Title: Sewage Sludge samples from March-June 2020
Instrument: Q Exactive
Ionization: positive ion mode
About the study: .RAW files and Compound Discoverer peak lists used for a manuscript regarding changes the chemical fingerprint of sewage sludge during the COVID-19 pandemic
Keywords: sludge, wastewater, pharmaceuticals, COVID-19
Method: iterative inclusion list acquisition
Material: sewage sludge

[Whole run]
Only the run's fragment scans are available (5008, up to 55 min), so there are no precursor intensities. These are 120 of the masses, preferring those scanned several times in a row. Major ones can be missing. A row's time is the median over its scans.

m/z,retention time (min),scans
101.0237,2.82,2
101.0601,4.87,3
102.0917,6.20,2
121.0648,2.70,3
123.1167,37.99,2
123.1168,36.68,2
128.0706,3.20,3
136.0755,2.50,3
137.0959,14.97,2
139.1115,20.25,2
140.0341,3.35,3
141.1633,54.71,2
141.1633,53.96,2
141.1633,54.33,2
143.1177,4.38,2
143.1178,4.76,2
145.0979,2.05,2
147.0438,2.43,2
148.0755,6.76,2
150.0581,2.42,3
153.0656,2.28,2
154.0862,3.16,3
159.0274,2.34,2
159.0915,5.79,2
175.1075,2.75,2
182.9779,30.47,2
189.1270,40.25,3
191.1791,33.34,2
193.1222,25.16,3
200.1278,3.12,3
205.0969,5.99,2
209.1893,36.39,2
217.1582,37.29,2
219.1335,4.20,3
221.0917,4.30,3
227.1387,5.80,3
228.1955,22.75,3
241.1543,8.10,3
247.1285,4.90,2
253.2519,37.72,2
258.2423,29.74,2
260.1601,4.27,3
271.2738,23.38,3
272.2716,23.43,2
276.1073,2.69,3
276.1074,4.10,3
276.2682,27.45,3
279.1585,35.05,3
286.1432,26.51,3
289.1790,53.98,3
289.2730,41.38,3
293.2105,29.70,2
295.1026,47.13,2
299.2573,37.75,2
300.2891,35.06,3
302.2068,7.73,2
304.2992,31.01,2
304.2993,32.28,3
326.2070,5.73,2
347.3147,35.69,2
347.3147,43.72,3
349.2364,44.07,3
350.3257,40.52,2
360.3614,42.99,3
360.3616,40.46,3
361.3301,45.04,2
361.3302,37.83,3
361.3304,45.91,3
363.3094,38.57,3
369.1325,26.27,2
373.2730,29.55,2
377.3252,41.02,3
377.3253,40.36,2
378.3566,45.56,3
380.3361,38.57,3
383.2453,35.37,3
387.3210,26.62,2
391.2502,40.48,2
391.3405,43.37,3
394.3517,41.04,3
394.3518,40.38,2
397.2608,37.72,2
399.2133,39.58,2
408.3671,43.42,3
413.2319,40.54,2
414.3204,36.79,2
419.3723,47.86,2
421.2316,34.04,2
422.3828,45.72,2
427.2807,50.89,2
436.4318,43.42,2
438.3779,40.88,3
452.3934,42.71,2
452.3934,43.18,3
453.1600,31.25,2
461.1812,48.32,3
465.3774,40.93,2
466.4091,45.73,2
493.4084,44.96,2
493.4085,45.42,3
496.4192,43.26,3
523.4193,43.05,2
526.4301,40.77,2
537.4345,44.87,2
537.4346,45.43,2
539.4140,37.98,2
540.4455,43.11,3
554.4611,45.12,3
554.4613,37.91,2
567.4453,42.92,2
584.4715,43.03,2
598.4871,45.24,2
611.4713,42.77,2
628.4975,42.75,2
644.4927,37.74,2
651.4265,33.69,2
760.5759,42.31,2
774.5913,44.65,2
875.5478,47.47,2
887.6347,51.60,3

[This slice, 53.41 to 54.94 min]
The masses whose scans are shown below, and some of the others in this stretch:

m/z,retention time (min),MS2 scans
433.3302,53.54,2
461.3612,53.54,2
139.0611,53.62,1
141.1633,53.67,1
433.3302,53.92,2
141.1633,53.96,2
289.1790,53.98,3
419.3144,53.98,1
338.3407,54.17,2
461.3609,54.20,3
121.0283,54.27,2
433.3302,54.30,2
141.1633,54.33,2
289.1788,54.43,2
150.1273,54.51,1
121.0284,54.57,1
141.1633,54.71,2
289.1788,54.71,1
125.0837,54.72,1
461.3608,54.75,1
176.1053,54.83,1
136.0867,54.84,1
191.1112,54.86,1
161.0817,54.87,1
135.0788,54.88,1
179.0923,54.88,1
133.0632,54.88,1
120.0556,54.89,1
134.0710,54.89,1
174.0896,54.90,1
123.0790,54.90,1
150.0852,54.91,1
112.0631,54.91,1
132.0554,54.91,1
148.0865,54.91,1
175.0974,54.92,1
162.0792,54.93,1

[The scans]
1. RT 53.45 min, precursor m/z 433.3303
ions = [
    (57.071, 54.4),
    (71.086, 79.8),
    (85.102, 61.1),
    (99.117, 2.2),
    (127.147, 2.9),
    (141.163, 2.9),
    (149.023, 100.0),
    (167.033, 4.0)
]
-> Ion C27H45O4+, likely [M+H]+ of C27H44O4; structure open. Estimated probability 0.92. Likely class: Benzene and substituted derivatives.
Peak formulas, by exact mass: 57.071 C4H9+; 71.086 C5H11+; 85.102 C6H13+; 149.023 C8H5O3+; 167.033 C8H7O4+
Structure candidates for C27H44O4 [M+H]+, most likely first: CC(C)CCCCCCCOC(=O)c1ccccc1C(=O)OCCCCCCC(C)C (14%); 2-O-decyl 1-O-nonyl benzene-1,2-dicarboxylate, CCCCCCCCCCOC(=O)c1ccccc1C(=O)OCCCCCCCCC (9%); none of these (77%)

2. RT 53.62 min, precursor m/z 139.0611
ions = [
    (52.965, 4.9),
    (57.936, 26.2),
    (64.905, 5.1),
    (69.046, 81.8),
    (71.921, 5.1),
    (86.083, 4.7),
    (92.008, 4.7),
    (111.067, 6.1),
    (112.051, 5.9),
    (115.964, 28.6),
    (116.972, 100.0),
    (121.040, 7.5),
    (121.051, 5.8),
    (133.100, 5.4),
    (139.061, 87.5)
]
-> Fragments with one fitting formula: 121.051 C5H5N4+, 112.051 C4H6N3O+, 111.067 C4H7N4+.

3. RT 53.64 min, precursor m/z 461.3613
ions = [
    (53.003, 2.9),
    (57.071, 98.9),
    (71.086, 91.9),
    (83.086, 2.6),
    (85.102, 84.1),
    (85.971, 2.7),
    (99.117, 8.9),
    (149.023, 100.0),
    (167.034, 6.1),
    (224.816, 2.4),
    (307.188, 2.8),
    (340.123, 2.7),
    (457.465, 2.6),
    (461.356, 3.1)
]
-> Tentatively CC(C)CCCCCCCCOC(=O)c1ccccc1C(=O)OCCCCCCCC(C)C or a related isomer (C29H48O4, [M+H]+). Estimated probability 0.51. Likely class: Benzene and substituted derivatives.
Peak formulas, by exact mass: 57.071 C4H9+; 71.086 C5H11+; 85.102 C6H13+; 99.117 C7H15+; 149.023 C8H5O3+; 167.034 C8H7O4+
Structure candidates for C29H48O4 [M+H]+, most likely first: CC(C)CCCCCCCCOC(=O)c1ccccc1C(=O)OCCCCCCCC(C)C (16%); 1-O-decyl 2-O-undecyl benzene-1,2-dicarboxylate, CCCCCCCCCCCOC(=O)c1ccccc1C(=O)OCCCCCCCCCC (8%); CC(C)CCCCCCCCCCOC(=O)c1ccccc1C(=O)OCCCCCC(C)C (5%); 1-O-decyl 2-O-(9-methyldecyl) benzene-1,2-dicarboxylate, CCCCCCCCCCOC(=O)c1ccccc1C(=O)OCCCCCCCCC(C)C (4%); 2-O-(8-methylnonyl) 1-O-undecyl benzene-1,2-dicarboxylate, CCCCCCCCCCCOC(=O)c1ccccc1C(=O)OCCCCCCCC(C)C (3%); none of these (64%)

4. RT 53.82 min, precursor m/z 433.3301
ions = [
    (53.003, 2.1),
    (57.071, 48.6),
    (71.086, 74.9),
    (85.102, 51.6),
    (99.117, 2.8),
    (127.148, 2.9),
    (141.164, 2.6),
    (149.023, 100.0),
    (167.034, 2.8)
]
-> Ion C27H45O4+, likely [M+H]+ of C27H44O4; structure open. Estimated probability 0.92.
Peak formulas, by exact mass: 57.071 C4H9+; 71.086 C5H11+; 85.102 C6H13+; 149.023 C8H5O3+
Structure candidates for C27H44O4 [M+H]+, most likely first: CC(C)CCCCCCCOC(=O)c1ccccc1C(=O)OCCCCCCC(C)C (14%); 2-O-decyl 1-O-nonyl benzene-1,2-dicarboxylate, CCCCCCCCCCOC(=O)c1ccccc1C(=O)OCCCCCCCCC (9%); none of these (77%)

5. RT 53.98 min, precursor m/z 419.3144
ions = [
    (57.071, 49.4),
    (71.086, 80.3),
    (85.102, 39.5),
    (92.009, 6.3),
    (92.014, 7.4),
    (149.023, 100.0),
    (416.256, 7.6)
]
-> Fragments with one fitting formula: 149.023 C8H5O3+, 85.102 C6H13+.

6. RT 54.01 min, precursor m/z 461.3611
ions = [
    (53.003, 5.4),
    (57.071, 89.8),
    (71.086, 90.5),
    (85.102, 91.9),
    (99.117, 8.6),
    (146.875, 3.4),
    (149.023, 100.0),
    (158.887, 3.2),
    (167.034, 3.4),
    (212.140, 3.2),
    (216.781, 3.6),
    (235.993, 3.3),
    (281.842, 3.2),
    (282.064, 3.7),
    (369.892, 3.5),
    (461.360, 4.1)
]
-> Tentatively CC(C)CCCCCCCCOC(=O)c1ccccc1C(=O)OCCCCCCCC(C)C or a related isomer (C29H48O4, [M+H]+). Estimated probability 0.51. Likely class: Benzene and substituted derivatives.
Peak formulas, by exact mass: 53.003 C3HO+; 57.071 C4H9+; 71.086 C5H11+; 85.102 C6H13+; 99.117 C7H15+; 149.023 C8H5O3+; 461.360 C29H49O4+ precursor
Structure candidates for C29H48O4 [M+H]+, most likely first: CC(C)CCCCCCCCOC(=O)c1ccccc1C(=O)OCCCCCCCC(C)C (16%); 1-O-decyl 2-O-undecyl benzene-1,2-dicarboxylate, CCCCCCCCCCCOC(=O)c1ccccc1C(=O)OCCCCCCCCCC (8%); CC(C)CCCCCCCCCCOC(=O)c1ccccc1C(=O)OCCCCCC(C)C (5%); 1-O-decyl 2-O-(9-methyldecyl) benzene-1,2-dicarboxylate, CCCCCCCCCCOC(=O)c1ccccc1C(=O)OCCCCCCCCC(C)C (4%); 2-O-(8-methylnonyl) 1-O-undecyl benzene-1,2-dicarboxylate, CCCCCCCCCCCOC(=O)c1ccccc1C(=O)OCCCCCCCC(C)C (3%); none of these (64%)

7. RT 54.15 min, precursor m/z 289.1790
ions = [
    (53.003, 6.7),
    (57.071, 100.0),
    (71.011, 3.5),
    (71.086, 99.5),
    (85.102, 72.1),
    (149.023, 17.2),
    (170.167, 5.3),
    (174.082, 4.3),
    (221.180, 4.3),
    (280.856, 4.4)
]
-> Best ion formula, uncertain: C18H25O3+. This ion alone may not settle the call. Estimated probability 0.83.
Peak formulas, by exact mass: 53.003 C3HO+; 57.071 C4H9+; 71.086 C5H11+; 85.102 C6H13+; 149.023 C8H5O3+ (loss of C10H20)

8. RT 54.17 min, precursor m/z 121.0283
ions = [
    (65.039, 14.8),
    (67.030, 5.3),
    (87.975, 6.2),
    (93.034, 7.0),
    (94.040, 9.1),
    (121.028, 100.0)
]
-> The ion is C7H5O2+. Estimated probability 1.00.
Peak formulas, by exact mass: 65.039 C5H5+ (loss of C2O2); 93.034 C6H5O+ (loss of CO); 121.028 C7H5O2+ precursor

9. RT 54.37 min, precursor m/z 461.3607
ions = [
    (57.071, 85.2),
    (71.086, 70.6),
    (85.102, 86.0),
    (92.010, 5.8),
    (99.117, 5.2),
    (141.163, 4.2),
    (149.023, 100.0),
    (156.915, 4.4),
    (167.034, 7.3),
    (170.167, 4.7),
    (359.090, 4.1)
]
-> Tentatively CC(C)CCCCCCCCOC(=O)c1ccccc1C(=O)OCCCCCCCC(C)C or a related isomer (C29H48O4, [M+H]+). Estimated probability 0.51. Likely class: Benzene and substituted derivatives.
Peak formulas, by exact mass: 57.071 C4H9+; 71.086 C5H11+; 85.102 C6H13+; 99.117 C7H15+; 141.163 C10H21+; 149.023 C8H5O3+; 167.034 C8H7O4+
Structure candidates for C29H48O4 [M+H]+, most likely first: CC(C)CCCCCCCCOC(=O)c1ccccc1C(=O)OCCCCCCCC(C)C (16%); 1-O-decyl 2-O-undecyl benzene-1,2-dicarboxylate, CCCCCCCCCCCOC(=O)c1ccccc1C(=O)OCCCCCCCCCC (8%); CC(C)CCCCCCCCCCOC(=O)c1ccccc1C(=O)OCCCCCC(C)C (5%); 1-O-decyl 2-O-(9-methyldecyl) benzene-1,2-dicarboxylate, CCCCCCCCCCOC(=O)c1ccccc1C(=O)OCCCCCCCCC(C)C (4%); 2-O-(8-methylnonyl) 1-O-undecyl benzene-1,2-dicarboxylate, CCCCCCCCCCCOC(=O)c1ccccc1C(=O)OCCCCCCCC(C)C (3%); none of these (64%)

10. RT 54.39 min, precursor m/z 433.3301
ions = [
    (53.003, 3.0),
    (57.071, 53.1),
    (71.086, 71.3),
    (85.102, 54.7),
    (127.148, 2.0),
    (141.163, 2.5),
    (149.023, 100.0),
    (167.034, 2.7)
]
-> Ion C27H45O4+, likely [M+H]+ of C27H44O4; structure open. Estimated probability 0.92. Likely class: Benzene and substituted derivatives.
Peak formulas, by exact mass: 57.071 C4H9+; 71.086 C5H11+; 85.102 C6H13+; 149.023 C8H5O3+
Structure candidates for C27H44O4 [M+H]+, most likely first: CC(C)CCCCCCCOC(=O)c1ccccc1C(=O)OCCCCCCC(C)C (14%); 2-O-decyl 1-O-nonyl benzene-1,2-dicarboxylate, CCCCCCCCCCOC(=O)c1ccccc1C(=O)OCCCCCCCCC (9%); none of these (77%)

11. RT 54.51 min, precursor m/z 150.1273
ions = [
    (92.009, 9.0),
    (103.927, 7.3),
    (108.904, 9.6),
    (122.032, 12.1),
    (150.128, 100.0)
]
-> Best ion formula, uncertain: C10H16N+.

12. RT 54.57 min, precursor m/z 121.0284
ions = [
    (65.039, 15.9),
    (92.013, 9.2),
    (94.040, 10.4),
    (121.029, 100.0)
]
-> The ion is C7H5O2+. This scan alone may not settle the call.

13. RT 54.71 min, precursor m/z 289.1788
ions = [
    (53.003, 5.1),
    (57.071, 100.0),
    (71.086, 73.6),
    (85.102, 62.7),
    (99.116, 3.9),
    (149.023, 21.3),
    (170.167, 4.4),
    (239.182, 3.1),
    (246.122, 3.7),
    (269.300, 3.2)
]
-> Best ion formula, uncertain: C18H25O3+. This ion alone may not settle the call. Estimated probability 0.71.
Peak formulas, by exact mass: 53.003 C3HO+; 57.071 C4H9+; 71.086 C5H11+; 85.102 C6H13+; 149.023 C8H5O3+ (loss of C10H20)

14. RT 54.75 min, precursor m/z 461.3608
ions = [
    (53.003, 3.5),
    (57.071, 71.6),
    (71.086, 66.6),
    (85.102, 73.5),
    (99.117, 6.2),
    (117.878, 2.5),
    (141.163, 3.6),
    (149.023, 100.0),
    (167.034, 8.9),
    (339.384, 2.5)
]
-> Tentatively CC(C)CCCCCCCCOC(=O)c1ccccc1C(=O)OCCCCCCCC(C)C or a related isomer (C29H48O4, [M+H]+). Estimated probability 0.51. Likely class: Benzene and substituted derivatives.
Peak formulas, by exact mass: 57.071 C4H9+; 71.086 C5H11+; 85.102 C6H13+; 99.117 C7H15+; 149.023 C8H5O3+; 167.034 C8H7O4+
Structure candidates for C29H48O4 [M+H]+, most likely first: CC(C)CCCCCCCCOC(=O)c1ccccc1C(=O)OCCCCCCCC(C)C (16%); 1-O-decyl 2-O-undecyl benzene-1,2-dicarboxylate, CCCCCCCCCCCOC(=O)c1ccccc1C(=O)OCCCCCCCCCC (8%); CC(C)CCCCCCCCCCOC(=O)c1ccccc1C(=O)OCCCCCC(C)C (5%); 1-O-decyl 2-O-(9-methyldecyl) benzene-1,2-dicarboxylate, CCCCCCCCCCOC(=O)c1ccccc1C(=O)OCCCCCCCCC(C)C (4%); 2-O-(8-methylnonyl) 1-O-undecyl benzene-1,2-dicarboxylate, CCCCCCCCCCCOC(=O)c1ccccc1C(=O)OCCCCCCCC(C)C (3%); none of these (64%)

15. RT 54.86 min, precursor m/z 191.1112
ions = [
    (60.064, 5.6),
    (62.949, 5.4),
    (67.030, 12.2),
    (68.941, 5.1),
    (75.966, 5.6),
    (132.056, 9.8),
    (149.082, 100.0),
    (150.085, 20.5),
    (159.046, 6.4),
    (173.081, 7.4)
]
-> Unassigned.

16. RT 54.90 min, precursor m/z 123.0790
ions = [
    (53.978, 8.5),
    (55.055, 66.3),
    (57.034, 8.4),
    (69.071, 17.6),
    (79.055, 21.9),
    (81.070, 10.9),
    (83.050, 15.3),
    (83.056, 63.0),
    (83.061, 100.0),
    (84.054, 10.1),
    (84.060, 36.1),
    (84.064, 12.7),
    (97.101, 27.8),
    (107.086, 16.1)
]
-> Fragments with one fitting formula: 107.086 C8H11+, 83.061 C4H7N2+, 81.070 C6H9+, 79.055 C6H7+, 57.034 C3H5O+.

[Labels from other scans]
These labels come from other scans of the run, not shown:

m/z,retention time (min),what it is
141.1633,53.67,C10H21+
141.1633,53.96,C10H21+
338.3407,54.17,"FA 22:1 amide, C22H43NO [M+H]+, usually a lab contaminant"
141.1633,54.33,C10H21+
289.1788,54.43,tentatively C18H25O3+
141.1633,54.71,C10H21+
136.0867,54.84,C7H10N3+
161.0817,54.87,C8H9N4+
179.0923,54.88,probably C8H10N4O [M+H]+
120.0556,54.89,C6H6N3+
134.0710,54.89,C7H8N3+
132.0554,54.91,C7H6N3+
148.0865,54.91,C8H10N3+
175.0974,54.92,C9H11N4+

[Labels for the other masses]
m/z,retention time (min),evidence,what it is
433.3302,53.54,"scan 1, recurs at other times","probably C27H44O4 [M+H]+ (perhaps background, or a peak's tail)"
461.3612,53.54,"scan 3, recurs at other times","tentatively CC(C)CCCCCCCCOC(=O)c1ccccc1C(=O)OCCCCCCCC(C)C or an isomer, C29H48O4 [M+H]+, usually a lab contaminant (perhaps background, or a peak's tail)"
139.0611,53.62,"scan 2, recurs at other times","unlabelled (perhaps background, or a peak's tail)"
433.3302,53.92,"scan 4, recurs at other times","probably C27H44O4 [M+H]+ (perhaps background, or a peak's tail)"
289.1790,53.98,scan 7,tentatively C18H25O3+
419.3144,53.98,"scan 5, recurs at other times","unlabelled (perhaps background, or a peak's tail)"
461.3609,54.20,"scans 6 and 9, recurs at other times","tentatively CC(C)CCCCCCCCOC(=O)c1ccccc1C(=O)OCCCCCCCC(C)C or an isomer, C29H48O4 [M+H]+, usually a lab contaminant (perhaps background, or a peak's tail)"
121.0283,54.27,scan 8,C7H5O2+
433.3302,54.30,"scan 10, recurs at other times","probably C27H44O4 [M+H]+ (perhaps background, or a peak's tail)"
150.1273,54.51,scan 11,tentatively C10H16N+
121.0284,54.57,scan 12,probably C7H5O2+
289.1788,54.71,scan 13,tentatively C18H25O3+
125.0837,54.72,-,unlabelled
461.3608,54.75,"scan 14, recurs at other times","tentatively CC(C)CCCCCCCCOC(=O)c1ccccc1C(=O)OCCCCCCCC(C)C or an isomer, C29H48O4 [M+H]+, usually a lab contaminant (perhaps background, or a peak's tail)"
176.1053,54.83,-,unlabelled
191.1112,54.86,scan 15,unlabelled
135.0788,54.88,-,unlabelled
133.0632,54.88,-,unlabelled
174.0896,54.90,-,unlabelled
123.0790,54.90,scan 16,unlabelled
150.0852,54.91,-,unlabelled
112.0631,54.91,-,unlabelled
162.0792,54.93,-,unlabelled